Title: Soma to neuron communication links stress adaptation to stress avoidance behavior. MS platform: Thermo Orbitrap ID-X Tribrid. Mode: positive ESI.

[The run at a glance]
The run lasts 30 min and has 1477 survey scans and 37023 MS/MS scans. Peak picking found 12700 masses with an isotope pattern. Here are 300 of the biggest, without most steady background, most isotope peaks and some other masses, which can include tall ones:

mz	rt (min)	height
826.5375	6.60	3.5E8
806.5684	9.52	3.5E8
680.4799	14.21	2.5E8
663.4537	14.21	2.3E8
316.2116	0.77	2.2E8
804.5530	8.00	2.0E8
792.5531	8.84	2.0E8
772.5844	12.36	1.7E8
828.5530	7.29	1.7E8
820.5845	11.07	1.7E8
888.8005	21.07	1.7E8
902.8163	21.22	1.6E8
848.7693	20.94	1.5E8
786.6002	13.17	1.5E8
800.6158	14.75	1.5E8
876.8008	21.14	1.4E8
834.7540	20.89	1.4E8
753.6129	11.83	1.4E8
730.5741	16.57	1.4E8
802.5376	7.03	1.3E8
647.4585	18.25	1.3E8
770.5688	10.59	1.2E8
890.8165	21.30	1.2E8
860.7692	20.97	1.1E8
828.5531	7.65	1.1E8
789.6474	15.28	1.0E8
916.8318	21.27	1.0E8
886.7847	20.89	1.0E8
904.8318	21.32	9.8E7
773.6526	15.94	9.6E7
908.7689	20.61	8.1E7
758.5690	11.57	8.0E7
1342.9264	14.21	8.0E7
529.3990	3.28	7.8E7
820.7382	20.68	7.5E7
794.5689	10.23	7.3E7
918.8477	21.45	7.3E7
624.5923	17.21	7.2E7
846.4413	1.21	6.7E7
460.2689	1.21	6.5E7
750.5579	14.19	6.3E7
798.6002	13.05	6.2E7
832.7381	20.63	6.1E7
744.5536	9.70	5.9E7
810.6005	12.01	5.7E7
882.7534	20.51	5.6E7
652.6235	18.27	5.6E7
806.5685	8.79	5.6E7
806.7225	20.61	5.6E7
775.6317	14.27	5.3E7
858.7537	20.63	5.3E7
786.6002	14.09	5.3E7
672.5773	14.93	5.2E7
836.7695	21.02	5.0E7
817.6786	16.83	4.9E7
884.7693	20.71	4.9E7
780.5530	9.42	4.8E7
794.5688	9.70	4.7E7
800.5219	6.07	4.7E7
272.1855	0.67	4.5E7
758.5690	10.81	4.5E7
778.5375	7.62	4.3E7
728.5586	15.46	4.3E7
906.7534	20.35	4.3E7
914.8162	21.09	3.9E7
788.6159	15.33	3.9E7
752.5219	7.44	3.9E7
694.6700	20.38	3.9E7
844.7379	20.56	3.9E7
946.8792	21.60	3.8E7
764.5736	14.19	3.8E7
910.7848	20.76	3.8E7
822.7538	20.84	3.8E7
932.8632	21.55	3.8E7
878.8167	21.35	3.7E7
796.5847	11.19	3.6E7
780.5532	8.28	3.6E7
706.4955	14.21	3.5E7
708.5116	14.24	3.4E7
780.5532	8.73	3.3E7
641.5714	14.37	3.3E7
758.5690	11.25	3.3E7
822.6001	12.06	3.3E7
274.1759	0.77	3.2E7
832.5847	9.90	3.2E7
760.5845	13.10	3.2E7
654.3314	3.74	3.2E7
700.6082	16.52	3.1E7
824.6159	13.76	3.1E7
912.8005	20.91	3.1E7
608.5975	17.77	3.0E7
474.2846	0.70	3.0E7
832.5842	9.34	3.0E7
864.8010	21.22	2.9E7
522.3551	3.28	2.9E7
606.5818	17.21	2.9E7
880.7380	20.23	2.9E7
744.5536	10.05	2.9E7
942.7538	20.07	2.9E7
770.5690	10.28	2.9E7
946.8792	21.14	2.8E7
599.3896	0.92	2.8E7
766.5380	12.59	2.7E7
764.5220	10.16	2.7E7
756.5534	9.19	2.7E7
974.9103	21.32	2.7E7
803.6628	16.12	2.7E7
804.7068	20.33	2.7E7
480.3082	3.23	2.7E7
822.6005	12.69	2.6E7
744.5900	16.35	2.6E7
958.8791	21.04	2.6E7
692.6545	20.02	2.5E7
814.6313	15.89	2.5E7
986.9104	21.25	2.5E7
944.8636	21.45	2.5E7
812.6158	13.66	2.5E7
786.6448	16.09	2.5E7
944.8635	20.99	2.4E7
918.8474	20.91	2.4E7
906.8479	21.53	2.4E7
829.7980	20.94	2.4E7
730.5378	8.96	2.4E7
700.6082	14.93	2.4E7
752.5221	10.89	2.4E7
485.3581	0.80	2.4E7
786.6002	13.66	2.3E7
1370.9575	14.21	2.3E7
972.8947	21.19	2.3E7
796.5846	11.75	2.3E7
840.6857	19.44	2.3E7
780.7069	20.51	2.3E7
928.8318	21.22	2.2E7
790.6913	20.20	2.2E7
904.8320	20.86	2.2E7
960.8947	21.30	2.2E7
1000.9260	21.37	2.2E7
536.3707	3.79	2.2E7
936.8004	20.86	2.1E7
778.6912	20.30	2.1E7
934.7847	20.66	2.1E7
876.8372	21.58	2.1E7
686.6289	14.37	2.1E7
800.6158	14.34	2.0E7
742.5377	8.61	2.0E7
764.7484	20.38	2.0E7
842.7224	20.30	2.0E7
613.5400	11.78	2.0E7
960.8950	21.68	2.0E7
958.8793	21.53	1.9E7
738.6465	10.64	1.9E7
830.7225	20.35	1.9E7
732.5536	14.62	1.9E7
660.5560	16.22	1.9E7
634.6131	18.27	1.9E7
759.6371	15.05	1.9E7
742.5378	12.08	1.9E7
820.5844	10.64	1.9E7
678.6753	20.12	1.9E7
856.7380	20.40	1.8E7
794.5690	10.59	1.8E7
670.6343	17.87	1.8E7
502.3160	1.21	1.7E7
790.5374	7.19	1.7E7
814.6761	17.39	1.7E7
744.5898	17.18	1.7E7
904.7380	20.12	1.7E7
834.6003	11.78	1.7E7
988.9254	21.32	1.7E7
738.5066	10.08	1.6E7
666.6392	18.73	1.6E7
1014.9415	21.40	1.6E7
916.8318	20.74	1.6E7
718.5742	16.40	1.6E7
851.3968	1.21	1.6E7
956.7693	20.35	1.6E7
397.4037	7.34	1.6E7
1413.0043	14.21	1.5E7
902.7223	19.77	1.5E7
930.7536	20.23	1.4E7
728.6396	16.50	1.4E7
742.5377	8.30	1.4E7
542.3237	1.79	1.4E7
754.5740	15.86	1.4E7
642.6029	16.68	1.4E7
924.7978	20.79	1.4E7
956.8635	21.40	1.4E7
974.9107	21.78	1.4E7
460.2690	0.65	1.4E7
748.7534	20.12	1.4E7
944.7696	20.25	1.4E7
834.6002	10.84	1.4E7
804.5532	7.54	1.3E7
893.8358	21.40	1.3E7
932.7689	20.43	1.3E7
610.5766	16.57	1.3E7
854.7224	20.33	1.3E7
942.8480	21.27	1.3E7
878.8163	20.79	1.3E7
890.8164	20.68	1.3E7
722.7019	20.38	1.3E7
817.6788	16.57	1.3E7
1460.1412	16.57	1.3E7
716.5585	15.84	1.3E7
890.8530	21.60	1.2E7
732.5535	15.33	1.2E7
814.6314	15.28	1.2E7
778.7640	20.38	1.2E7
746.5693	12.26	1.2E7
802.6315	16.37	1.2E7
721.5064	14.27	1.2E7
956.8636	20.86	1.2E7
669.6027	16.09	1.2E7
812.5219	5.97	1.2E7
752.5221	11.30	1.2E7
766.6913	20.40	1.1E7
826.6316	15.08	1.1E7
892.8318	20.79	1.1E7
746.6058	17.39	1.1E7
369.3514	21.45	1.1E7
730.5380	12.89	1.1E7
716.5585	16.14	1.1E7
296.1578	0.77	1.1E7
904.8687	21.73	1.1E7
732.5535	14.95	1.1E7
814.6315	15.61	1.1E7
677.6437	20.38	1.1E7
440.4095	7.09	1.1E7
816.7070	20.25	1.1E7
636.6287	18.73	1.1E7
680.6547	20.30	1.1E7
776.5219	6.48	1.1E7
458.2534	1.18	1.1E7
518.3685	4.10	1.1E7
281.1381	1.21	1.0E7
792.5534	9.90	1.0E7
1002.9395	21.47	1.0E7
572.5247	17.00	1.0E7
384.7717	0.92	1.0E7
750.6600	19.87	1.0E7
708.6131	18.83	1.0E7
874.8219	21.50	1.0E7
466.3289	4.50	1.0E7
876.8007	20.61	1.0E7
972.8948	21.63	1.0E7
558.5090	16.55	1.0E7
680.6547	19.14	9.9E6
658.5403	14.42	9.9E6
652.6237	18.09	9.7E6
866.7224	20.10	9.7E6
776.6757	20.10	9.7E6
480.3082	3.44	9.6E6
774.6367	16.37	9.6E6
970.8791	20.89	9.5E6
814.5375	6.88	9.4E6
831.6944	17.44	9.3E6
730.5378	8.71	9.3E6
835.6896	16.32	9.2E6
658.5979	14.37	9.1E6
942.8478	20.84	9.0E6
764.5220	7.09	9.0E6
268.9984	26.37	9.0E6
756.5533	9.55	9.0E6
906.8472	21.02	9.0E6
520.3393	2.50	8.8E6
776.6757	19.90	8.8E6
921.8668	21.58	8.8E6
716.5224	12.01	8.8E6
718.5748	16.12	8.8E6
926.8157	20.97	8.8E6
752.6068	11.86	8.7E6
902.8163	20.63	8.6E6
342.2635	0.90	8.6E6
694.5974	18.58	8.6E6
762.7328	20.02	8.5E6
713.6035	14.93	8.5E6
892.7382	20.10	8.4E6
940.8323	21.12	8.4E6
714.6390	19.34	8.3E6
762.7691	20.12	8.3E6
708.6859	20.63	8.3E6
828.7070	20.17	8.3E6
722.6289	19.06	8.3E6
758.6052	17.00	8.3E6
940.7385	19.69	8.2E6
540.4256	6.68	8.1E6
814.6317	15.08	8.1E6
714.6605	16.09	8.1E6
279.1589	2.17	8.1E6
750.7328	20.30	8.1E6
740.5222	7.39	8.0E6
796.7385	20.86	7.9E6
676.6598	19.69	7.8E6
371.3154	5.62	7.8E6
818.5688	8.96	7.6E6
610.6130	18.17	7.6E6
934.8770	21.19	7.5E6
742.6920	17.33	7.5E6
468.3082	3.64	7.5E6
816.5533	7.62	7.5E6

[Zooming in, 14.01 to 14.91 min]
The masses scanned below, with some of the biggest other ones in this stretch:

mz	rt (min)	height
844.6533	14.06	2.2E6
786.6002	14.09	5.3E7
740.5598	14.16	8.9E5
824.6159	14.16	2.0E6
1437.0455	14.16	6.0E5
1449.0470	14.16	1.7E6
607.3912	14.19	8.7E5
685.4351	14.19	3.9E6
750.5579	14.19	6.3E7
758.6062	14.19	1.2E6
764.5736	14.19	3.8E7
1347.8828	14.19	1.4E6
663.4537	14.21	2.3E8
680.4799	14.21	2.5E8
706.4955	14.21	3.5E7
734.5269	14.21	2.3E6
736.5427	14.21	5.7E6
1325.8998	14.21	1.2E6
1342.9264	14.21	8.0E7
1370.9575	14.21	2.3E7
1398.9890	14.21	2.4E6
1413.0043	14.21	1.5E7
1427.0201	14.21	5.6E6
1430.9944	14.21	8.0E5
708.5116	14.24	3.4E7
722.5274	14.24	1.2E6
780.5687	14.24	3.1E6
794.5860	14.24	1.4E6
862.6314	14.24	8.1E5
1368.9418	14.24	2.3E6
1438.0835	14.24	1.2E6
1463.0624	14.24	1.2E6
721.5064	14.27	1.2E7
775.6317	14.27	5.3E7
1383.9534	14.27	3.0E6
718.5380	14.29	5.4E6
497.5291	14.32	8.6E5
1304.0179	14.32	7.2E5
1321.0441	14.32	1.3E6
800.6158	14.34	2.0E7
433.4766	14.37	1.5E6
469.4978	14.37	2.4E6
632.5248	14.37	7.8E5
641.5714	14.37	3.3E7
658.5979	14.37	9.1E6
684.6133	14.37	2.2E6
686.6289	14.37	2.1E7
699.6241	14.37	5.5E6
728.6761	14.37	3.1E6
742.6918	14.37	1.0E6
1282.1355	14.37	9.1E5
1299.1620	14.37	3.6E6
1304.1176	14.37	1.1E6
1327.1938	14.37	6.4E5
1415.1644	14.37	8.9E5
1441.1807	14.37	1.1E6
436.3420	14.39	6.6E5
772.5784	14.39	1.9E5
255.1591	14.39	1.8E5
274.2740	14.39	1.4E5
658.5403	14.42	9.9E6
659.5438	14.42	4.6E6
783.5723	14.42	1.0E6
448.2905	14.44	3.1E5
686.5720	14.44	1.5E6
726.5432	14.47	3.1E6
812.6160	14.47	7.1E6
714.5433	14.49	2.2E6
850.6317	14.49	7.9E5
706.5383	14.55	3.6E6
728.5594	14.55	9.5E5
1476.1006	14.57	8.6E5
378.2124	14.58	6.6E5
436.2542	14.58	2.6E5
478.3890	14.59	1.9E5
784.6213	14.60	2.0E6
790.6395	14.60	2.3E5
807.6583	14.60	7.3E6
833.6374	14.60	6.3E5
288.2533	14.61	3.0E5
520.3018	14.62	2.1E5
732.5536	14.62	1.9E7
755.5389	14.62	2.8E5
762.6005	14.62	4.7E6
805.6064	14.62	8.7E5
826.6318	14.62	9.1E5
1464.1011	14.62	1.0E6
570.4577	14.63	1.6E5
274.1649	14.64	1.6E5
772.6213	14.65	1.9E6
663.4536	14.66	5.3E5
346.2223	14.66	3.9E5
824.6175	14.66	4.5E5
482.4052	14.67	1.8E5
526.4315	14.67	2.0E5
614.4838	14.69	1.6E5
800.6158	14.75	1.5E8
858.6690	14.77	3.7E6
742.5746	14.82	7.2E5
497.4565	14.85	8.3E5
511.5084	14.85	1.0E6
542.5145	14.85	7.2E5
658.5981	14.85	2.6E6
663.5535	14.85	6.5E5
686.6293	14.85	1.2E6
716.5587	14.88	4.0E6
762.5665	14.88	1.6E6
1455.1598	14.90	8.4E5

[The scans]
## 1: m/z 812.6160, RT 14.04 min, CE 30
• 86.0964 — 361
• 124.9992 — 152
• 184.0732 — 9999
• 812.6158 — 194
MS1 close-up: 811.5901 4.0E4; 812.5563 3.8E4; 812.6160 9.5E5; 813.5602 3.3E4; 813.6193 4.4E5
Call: Lipid PC 38:3 (C46H86NO8P, [M+H]+); chains and positions are not fixed.

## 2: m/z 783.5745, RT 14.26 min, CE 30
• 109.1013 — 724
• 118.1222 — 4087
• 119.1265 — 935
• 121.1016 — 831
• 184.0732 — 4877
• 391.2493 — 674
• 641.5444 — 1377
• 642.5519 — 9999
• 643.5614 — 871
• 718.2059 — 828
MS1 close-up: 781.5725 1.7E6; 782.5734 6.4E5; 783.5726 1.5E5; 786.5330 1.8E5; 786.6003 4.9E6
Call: By mass alone: 118.1222 C6H16NO+, 109.1013 C8H13+.

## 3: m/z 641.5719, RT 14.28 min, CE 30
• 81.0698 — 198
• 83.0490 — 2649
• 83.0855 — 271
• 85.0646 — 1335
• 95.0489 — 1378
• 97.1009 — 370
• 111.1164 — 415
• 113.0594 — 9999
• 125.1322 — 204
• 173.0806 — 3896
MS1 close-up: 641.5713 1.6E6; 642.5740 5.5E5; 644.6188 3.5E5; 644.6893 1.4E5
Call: Best ion formula, uncertain: C39H77O6+.

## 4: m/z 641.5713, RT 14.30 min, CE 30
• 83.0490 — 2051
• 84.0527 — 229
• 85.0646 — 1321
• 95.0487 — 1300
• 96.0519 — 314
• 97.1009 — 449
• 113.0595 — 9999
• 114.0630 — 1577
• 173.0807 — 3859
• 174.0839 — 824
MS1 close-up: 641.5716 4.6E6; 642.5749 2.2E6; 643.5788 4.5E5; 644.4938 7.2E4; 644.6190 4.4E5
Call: Best ion formula, uncertain: C39H77O6+.

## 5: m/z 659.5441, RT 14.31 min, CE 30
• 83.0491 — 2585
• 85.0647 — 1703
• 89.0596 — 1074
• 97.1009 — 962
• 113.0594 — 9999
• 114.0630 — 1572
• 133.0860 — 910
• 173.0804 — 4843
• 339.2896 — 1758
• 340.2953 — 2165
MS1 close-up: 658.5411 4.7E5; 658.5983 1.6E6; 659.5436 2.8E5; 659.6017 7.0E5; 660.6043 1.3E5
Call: Best ion formula, uncertain: C41H72NO5+. The spectrum may be mixed.

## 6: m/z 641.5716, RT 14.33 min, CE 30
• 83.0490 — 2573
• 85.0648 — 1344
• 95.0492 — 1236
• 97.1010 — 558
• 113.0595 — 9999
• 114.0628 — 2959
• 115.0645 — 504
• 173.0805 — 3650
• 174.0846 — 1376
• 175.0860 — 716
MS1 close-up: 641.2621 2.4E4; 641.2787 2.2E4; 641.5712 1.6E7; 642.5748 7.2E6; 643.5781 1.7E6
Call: Best ion formula, uncertain: C39H77O6+.

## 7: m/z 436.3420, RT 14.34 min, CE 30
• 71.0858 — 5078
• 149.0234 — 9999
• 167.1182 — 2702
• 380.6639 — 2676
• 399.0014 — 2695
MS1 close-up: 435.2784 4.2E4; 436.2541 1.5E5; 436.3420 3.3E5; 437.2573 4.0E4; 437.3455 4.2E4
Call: Best ion formula, uncertain: C26H46NO4+.
Chance of each structure for C26H42O4 [M+NH4]+: 26% Diisononyl phthalate, CC(C)CCCCCCOC(=O)c1ccccc1C(=O)OCCCCCCC(C)C; 5% Dinonyl phthalate, CCCCCCCCCOC(=O)c1ccccc1C(=O)OCCCCCCCCC; 4% Octyl decyl phthalate, CCCCCCCCCCOC(=O)c1ccccc1C(=O)OCCCCCCCC; 4% 2-(6-ethylhexadecan-7-yloxycarbonyl)benzoic acid, CCCCCCCCCC(OC(=O)c1ccccc1C(=O)O)C(CC)CCCCC; 61% not listed

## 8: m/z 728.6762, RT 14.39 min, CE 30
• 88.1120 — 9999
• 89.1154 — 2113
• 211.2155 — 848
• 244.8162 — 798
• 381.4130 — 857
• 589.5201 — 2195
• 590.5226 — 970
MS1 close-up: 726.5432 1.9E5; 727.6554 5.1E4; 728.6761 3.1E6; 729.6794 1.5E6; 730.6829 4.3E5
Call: By mass alone: 88.1120 C5H14N+. Candidate ion formulas, none certain: C44H90NO6+, score 0.27.

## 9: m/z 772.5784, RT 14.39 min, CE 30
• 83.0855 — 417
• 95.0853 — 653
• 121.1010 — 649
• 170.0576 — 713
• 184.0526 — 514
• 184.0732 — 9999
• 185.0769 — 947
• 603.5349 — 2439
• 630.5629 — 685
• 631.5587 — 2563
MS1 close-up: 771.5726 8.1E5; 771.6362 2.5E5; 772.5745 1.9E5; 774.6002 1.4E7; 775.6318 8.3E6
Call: Precursor loses C2H8NO4P to 631.5587. By mass alone: 121.1010 C9H13+, 95.0853 C7H11+.

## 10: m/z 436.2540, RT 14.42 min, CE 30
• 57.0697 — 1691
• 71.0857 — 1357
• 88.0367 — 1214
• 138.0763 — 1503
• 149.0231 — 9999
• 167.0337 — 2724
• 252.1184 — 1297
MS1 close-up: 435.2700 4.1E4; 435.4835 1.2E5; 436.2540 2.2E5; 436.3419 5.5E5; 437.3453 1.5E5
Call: By mass alone: 71.0857 C5H11+, 57.0697 C4H9+. The spectrum may be mixed.

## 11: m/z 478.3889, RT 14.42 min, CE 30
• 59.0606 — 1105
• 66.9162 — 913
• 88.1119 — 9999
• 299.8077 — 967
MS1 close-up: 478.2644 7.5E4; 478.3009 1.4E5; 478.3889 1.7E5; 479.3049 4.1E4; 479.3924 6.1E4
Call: Best ion formula, uncertain: C29H52NO4+. The spectrum may be mixed.

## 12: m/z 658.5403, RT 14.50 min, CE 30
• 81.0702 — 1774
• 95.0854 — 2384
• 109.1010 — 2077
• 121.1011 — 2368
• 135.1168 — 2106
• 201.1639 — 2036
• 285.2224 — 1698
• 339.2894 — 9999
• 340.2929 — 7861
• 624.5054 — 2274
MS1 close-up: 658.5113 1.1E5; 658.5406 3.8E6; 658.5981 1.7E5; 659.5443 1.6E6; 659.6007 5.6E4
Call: Best ion formula, uncertain: C41H72NO5+.

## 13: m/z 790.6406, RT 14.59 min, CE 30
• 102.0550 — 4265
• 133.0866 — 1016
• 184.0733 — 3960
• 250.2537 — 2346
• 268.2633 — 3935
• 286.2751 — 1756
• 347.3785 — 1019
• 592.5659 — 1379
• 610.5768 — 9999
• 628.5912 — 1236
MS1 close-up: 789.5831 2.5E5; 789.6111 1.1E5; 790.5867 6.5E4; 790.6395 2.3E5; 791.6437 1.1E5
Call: Precursor loses C6H12O6 to 610.5768. By mass alone: 102.0550 C4H8NO2+.

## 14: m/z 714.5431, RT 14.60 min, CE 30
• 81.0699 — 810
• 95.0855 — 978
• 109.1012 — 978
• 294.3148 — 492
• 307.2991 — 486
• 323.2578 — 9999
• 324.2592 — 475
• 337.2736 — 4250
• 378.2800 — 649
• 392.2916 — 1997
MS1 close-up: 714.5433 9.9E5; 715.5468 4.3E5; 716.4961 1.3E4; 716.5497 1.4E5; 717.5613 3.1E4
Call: Likely formula C40H76NO7P ([M+H]+, ion C40H77NO7P+). Likely class: Glycerophospholipids.

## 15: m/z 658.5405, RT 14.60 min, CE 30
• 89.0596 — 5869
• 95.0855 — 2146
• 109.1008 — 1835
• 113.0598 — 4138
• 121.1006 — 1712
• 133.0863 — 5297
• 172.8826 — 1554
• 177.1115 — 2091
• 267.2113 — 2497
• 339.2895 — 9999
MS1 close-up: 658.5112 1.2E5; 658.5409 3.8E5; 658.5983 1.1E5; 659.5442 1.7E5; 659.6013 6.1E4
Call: Likely formula C41H68O5 ([M+NH4]+, ion C41H72NO5+).

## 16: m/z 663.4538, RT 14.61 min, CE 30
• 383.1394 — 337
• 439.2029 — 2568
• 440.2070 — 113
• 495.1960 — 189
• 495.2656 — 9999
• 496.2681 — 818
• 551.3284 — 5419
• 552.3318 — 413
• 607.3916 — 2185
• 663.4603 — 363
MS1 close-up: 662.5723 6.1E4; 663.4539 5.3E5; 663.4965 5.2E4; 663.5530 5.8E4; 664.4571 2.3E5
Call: Neutral formula C42H63O4P ([M+H]+); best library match Tris(2,4-di-tert-butylphenyl)phosphate, SMILES CC(C)(C)c1ccc(OP(=O)(Oc2ccc(C(C)(C)C)cc2C(C)(C)C)Oc2ccc(C(C)(C)C)cc2C(C)(C)C)c(C(C)(C)C)c1.

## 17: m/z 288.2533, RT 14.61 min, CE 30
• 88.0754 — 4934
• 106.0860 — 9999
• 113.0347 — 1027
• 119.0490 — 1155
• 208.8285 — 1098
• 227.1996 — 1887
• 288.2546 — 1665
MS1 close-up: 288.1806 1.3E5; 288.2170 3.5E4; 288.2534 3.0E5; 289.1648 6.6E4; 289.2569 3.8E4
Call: Lauryl diethanolamide, CCCCCCCCCCCC(=O)N(CCO)CCO or a close isomer (C16H33NO3, [M+H]+).
Chance of each structure for C16H33NO3 [M+H]+: 16% Lauryl diethanolamide, CCCCCCCCCCCC(=O)N(CCO)CCO; 84% not listed

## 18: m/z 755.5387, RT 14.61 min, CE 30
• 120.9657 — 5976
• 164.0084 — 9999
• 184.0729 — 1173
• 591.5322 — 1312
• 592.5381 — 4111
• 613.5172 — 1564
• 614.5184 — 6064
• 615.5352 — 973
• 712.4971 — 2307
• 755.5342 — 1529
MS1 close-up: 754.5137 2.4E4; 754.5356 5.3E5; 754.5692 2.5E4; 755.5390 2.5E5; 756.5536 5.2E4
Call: Precursor loses C2H8NO4P to 614.5184. Best ion formula, uncertain: C40H78NNaO8P+. The selected precursor is its M+1 isotope peak.

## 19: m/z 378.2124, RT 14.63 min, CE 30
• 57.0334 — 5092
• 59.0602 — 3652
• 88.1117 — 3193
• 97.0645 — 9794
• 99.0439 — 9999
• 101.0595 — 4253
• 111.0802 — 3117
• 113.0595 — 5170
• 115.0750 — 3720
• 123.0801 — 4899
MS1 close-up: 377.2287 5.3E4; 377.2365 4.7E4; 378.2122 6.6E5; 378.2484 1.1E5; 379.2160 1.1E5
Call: Ion formula C17H32NO8+; adduct and structure open.

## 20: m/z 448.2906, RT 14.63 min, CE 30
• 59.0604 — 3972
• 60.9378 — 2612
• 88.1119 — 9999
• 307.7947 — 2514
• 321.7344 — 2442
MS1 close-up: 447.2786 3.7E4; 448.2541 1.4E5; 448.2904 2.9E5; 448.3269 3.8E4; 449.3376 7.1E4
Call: By mass alone: 88.1119 C5H14N+, 59.0604 C2H7N2+.

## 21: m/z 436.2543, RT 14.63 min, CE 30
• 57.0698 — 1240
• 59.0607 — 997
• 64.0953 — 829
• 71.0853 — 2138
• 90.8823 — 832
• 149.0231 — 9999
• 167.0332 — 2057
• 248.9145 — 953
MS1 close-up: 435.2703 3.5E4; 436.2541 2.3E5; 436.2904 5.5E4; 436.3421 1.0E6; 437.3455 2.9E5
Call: By mass alone: 71.0853 C5H11+, 59.0607 C2H7N2+, 57.0698 C4H9+. The spectrum may be mixed.

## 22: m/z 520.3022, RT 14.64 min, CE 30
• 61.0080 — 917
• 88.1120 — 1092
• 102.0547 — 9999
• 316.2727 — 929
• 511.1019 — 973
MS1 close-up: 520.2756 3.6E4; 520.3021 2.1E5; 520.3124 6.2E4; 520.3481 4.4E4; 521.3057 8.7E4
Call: By mass alone: 102.0547 C4H8NO2+, 88.1120 C5H14N+.

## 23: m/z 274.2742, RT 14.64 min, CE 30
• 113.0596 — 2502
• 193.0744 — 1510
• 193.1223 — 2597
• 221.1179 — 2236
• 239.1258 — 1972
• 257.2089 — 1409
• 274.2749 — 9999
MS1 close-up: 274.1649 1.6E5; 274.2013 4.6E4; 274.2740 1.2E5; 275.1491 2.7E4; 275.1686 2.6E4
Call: Best ion formula, uncertain: C16H36NO2+. This scan alone may not settle the call. The spectrum may be mixed.

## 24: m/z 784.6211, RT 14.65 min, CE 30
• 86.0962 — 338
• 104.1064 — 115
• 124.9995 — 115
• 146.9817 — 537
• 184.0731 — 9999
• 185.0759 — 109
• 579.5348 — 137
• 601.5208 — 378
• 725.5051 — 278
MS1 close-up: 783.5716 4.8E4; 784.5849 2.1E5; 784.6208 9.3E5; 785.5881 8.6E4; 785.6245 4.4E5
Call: Likely formula C45H86NO7P ([M+H]+, ion C45H87NO7P+).

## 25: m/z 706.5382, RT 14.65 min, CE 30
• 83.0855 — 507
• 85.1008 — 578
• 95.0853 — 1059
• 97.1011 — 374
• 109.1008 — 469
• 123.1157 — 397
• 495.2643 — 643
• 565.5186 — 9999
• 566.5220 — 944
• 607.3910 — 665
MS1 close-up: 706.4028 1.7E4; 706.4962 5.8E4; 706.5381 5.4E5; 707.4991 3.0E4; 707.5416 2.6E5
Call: Level 3: PE 33:0 | C38H76NO8P | [M+H]+.

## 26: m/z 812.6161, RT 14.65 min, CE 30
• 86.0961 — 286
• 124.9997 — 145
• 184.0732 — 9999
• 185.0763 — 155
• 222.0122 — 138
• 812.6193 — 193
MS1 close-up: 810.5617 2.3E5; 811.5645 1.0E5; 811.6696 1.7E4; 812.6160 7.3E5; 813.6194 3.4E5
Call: Fragments are those of a phosphatidylcholine. Mass fits PC 38:3, C46H86NO8P, as [M+H]+.

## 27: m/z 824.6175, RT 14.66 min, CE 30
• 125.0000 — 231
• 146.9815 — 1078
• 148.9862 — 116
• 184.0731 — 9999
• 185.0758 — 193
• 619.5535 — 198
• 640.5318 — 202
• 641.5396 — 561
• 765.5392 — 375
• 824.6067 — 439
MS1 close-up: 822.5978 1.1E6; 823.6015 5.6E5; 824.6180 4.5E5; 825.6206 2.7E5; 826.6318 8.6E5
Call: Likely formula C47H86NO8P ([M+H]+, ion C47H87NO8P+). This scan alone may not settle the call.

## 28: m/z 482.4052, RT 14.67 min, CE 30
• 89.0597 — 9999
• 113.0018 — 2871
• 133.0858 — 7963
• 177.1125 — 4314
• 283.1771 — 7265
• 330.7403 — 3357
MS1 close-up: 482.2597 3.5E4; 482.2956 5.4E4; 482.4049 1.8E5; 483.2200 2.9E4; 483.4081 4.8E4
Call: Likely formula C25H52O7 ([M+NH4]+, ion C25H56NO7+).
Chance of each structure for C25H52O7 [M+NH4]+: 28% CCCCCCCCCCCCCOCCOCCOCCOCCOCCOCCO; 6% CCCCCCCCCCCC(C)OCCOCCOCCOCCOCCOCCO (in silico); 66% not listed

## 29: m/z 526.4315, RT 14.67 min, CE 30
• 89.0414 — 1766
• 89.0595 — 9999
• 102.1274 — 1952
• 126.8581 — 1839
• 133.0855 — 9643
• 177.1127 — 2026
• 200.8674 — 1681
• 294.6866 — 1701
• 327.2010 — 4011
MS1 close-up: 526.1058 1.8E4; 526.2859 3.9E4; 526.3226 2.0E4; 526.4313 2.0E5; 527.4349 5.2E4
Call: Likely formula C27H56O8 ([M+NH4]+, ion C27H60NO8+).
Chance of each structure for C27H56O8 [M+NH4]+: 19% CCCCCCCCCCCCCOCCOCCOCCOCCOCCOCCOCCO; 10% CCCCCCCCCCCC(C)OCCOCCOCCOCCOCCOCCOCCO (in silico); 71% not listed

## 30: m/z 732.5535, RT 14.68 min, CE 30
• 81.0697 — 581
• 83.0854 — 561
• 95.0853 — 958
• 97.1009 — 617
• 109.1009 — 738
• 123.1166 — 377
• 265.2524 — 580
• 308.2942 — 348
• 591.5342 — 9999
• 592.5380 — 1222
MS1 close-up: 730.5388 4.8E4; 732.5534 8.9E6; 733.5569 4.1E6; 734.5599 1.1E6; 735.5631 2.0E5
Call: Lipid: PE 35:1 (C40H78NO8P, [M+H]+).

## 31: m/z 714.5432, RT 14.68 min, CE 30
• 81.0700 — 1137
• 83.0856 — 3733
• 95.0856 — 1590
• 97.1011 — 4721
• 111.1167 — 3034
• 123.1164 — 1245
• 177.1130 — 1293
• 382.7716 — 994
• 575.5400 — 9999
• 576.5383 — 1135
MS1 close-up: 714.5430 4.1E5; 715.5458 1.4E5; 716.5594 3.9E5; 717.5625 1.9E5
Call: Best ion formula, uncertain: C40H77NO7P+. This ion alone may not settle the call.

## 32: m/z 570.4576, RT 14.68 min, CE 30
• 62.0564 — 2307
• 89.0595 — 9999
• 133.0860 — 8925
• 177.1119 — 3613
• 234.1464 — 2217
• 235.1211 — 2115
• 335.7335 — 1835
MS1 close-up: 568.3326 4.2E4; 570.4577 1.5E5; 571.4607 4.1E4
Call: Likely formula C29H60O9 ([M+NH4]+, ion C29H64NO9+).
Chance of each structure for C29H60O9 [M+NH4]+: 26% CCCCCCCCCCCC(C)OCCOCCOCCOCCOCCOCCOCCOCCO; 14% CCCCCCCCCCCCCOCCOCCOCCOCCOCCOCCOCCOCCO; 4% CCCCCCCCCCC(CC)OCCOCCOCCOCCOCCOCCOCCOCCO (in silico); 3% CCCCCCC(CCCCCC)OCCOCCOCCOCCOCCOCCOCCOCCO (in silico); 53% not listed

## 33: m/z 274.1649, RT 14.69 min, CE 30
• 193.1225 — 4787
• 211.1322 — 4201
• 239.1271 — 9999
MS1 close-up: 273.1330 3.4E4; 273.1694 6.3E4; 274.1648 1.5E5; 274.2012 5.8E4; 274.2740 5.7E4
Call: Ion formula C13H24NO5+; adduct and structure open.

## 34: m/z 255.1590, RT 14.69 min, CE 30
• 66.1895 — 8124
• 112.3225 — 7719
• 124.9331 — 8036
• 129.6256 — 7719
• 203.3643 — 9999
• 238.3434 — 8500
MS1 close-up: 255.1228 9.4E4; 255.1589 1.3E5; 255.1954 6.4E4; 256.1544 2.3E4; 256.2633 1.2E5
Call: Best ion formula, uncertain: C14H23O4+. This scan alone may not settle the call. Much of the strong signal is not assigned to this ion. The spectrum may be mixed.

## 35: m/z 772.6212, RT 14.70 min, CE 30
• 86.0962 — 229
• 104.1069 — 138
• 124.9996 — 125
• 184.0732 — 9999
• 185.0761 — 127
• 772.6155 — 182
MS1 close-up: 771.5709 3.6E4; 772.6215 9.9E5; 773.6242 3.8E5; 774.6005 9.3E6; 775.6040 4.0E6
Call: ether phosphatidylcholine; PC O-36:2; C44H86NO7P; [M+H]+.

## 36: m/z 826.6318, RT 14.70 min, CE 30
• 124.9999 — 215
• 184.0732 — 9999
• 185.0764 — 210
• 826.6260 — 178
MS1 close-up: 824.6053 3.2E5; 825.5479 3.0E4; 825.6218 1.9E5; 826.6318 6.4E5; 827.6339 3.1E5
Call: Likely formula C47H88NO8P ([M+H]+, ion C47H89NO8P+).

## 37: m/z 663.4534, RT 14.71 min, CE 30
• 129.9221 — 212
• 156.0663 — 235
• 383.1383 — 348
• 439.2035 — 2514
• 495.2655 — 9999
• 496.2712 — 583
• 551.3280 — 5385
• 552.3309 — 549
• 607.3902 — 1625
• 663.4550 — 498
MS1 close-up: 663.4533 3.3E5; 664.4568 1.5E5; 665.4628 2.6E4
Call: C42H63O4P, seen as [M+H]+. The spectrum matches Tris(2,4-di-tert-butylphenyl)phosphate, CC(C)(C)c1ccc(OP(=O)(Oc2ccc(C(C)(C)C)cc2C(C)(C)C)Oc2ccc(C(C)(C)C)cc2C(C)(C)C)c(C(C)(C)C)c1 (MSI level 2).

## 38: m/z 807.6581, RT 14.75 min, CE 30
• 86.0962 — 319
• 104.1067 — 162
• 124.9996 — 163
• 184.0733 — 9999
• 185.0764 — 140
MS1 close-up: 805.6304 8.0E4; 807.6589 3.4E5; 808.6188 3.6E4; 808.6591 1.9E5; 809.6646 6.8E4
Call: Ion formula C44H92N2O8P+; adduct and structure open.

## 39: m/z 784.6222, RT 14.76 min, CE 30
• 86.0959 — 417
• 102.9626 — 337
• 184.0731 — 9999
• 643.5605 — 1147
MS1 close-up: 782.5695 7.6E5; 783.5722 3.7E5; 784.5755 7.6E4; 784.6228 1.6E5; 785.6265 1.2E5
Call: Likely formula C45H86NO7P ([M+H]+, ion C45H87NO7P+). Likely class: Glycerophospholipids.

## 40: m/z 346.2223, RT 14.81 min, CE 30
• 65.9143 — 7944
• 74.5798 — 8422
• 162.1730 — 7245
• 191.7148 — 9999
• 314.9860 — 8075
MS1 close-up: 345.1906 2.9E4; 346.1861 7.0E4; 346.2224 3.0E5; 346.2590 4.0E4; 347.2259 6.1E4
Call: Best ion formula, uncertain: C17H32NO6+. This scan alone may not settle the call. Much of the strong signal is not assigned to this ion.

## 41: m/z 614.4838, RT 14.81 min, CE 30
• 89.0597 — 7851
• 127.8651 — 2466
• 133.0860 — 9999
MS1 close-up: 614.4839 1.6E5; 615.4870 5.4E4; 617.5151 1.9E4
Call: Likely formula C31H64O10 ([M+NH4]+, ion C31H68NO10+).
Chance of each structure for C31H64O10 [M+NH4]+: 19% CCCCCCCCCCCCCOCCOCCOCCOCCOCCOCCOCCOCCOCCO; 81% not listed

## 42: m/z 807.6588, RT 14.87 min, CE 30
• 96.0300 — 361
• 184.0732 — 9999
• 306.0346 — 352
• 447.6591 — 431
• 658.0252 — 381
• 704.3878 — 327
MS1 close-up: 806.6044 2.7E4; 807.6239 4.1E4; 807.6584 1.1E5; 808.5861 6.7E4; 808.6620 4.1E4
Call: Likely formula C44H88NO8P ([M+NH4]+, ion C44H92N2O8P+).

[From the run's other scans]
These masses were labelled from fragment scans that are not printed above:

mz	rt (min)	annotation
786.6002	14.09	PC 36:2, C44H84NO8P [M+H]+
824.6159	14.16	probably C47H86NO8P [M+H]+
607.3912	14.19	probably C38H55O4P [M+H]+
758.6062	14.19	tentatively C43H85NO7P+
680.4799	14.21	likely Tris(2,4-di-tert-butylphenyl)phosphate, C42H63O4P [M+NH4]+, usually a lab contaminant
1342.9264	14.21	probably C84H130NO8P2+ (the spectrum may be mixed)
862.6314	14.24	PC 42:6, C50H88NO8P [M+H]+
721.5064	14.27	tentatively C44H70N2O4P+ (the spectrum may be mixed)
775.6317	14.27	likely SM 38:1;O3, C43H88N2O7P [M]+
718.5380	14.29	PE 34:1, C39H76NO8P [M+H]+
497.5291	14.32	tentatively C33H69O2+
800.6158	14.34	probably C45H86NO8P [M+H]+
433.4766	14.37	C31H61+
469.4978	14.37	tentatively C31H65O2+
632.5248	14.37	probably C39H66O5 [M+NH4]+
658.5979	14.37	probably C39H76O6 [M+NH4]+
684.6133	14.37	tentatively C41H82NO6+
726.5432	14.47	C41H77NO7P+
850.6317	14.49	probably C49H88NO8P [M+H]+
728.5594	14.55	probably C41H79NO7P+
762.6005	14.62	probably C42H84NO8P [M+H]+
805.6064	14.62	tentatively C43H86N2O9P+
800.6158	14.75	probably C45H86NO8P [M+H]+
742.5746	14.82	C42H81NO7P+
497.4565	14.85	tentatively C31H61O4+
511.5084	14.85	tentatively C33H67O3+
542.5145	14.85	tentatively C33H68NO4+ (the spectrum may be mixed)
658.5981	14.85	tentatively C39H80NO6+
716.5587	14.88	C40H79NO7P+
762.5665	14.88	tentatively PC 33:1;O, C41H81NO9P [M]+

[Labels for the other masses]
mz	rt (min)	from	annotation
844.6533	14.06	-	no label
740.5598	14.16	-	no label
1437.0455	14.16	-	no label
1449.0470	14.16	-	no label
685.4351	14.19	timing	probably [M+Na]+ of the molecule that gives 680.4799 (likely Tris(2,4-di-tert-butylphenyl)phosphate), usually a lab contaminant
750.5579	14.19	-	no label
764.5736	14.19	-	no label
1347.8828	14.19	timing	probably [2M+Na]+ of the molecule that gives 680.4799 (likely Tris(2,4-di-tert-butylphenyl)phosphate), usually a lab contaminant
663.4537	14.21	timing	probably [M+H]+ of the molecule that gives 680.4799 (likely Tris(2,4-di-tert-butylphenyl)phosphate), usually a lab contaminant
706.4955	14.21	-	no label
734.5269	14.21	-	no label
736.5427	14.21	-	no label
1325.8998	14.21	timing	probably [2M+H]+ of the molecule that gives 680.4799 (likely Tris(2,4-di-tert-butylphenyl)phosphate), usually a lab contaminant
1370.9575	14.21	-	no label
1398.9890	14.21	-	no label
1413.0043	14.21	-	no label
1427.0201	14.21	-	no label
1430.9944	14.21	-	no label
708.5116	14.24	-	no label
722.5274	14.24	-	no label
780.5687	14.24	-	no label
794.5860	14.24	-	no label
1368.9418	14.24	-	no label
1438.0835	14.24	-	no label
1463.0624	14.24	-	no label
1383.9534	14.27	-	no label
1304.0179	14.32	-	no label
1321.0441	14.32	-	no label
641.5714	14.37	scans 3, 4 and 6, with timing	probably [M+H]+ of the molecule that gives 658.5979 (C39H76O6)
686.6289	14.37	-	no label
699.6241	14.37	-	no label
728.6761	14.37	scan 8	no label
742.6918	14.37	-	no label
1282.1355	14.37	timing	probably [2M+H]+ of the molecule that gives 658.5979 (C39H76O6)
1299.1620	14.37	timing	probably [2M+NH4]+ of the molecule that gives 658.5979 (C39H76O6)
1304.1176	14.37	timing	probably [2M+Na]+ of the molecule that gives 658.5979 (C39H76O6)
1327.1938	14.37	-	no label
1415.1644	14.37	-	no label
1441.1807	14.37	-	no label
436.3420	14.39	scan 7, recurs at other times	tentatively C26H46NO4+ (perhaps background, or a peak's tail)
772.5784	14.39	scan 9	no label
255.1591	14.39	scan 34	tentatively C14H23O4+ (the spectrum may be mixed)
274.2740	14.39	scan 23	tentatively C16H36NO2+ (the spectrum may be mixed)
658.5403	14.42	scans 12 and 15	probably C41H68O5 [M+NH4]+
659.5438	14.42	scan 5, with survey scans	probably an isotope peak of 658.5403
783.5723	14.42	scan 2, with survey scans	probably an isotope peak of 782.5690
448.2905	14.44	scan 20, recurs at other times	no label (perhaps background, or a peak's tail)
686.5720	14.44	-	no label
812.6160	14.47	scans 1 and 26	PC 38:3, C46H86NO8P [M+H]+
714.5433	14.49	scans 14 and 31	probably C40H76NO7P [M+H]+
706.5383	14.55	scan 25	PE 33:0, C38H76NO8P [M+H]+
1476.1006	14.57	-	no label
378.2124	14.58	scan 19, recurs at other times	C17H32NO8+ (perhaps background, or a peak's tail)
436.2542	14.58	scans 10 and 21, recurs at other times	no label (perhaps background, or a peak's tail)
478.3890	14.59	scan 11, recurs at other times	tentatively C29H52NO4+ (the spectrum may be mixed) (perhaps background, or a peak's tail)
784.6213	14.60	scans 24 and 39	probably C45H86NO7P [M+H]+
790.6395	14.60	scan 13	no label
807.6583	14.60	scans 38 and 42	probably C44H88NO8P [M+NH4]+
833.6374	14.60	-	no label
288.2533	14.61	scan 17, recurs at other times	Lauryl diethanolamide or an isomer, C16H33NO3 [M+H]+, usually a lab contaminant (perhaps background, or a peak's tail)
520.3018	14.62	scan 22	no label
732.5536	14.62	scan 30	PE 35:1, C40H78NO8P [M+H]+
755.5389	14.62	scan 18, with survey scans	probably an isotope peak of 754.5355
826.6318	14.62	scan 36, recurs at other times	probably C47H88NO8P [M+H]+ (perhaps background, or a peak's tail)
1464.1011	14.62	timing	probably [2M+H]+ of the molecule that gives 732.5536 (PE 35:1)
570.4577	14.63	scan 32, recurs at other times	probably C29H60O9 [M+NH4]+ (perhaps background, or a peak's tail)
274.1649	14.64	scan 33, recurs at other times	C13H24NO5+ (perhaps background, or a peak's tail)
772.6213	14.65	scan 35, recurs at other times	PC O-36:2, C44H86NO7P [M+H]+ (perhaps background, or a peak's tail)
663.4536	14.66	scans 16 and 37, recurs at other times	putatively Tris(2,4-di-tert-butylphenyl)phosphate, C42H63O4P [M+H]+, usually a lab contaminant (perhaps background, or a peak's tail)
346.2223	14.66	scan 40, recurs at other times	tentatively C17H32NO6+ (the spectrum may be mixed) (perhaps background, or a peak's tail)
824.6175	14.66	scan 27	probably C47H86NO8P [M+H]+
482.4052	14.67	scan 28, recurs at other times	probably C25H52O7 [M+NH4]+ (perhaps background, or a peak's tail)
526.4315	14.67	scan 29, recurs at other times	probably C27H56O8 [M+NH4]+ (perhaps background, or a peak's tail)
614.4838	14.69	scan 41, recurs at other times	probably C31H64O10 [M+NH4]+ (perhaps background, or a peak's tail)
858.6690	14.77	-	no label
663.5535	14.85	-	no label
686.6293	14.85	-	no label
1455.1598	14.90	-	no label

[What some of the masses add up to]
- At 14.21 min, 5 masses probably come from one molecule, likely Tris(2,4-di-tert-butylphenyl)phosphate (C42H63O4P), usually a lab contaminant: 680.4799 [M+NH4]+, 663.4537 [M+H]+, 685.4351 [M+Na]+, 1325.8998 [2M+H]+ and 1347.8828 [2M+Na]+.
- At 14.37 min, 5 masses probably come from one molecule, C39H76O6: 658.5979 [M+NH4]+, 641.5714 [M+H]+, 1282.1355 [2M+H]+, 1304.1176 [2M+Na]+ and 1299.1620 [2M+NH4]+.
- At 14.62 min, 2 masses probably come from one molecule, PE 35:1 (C40H78NO8P): 732.5536 [M+H]+ and 1464.1011 [2M+H]+.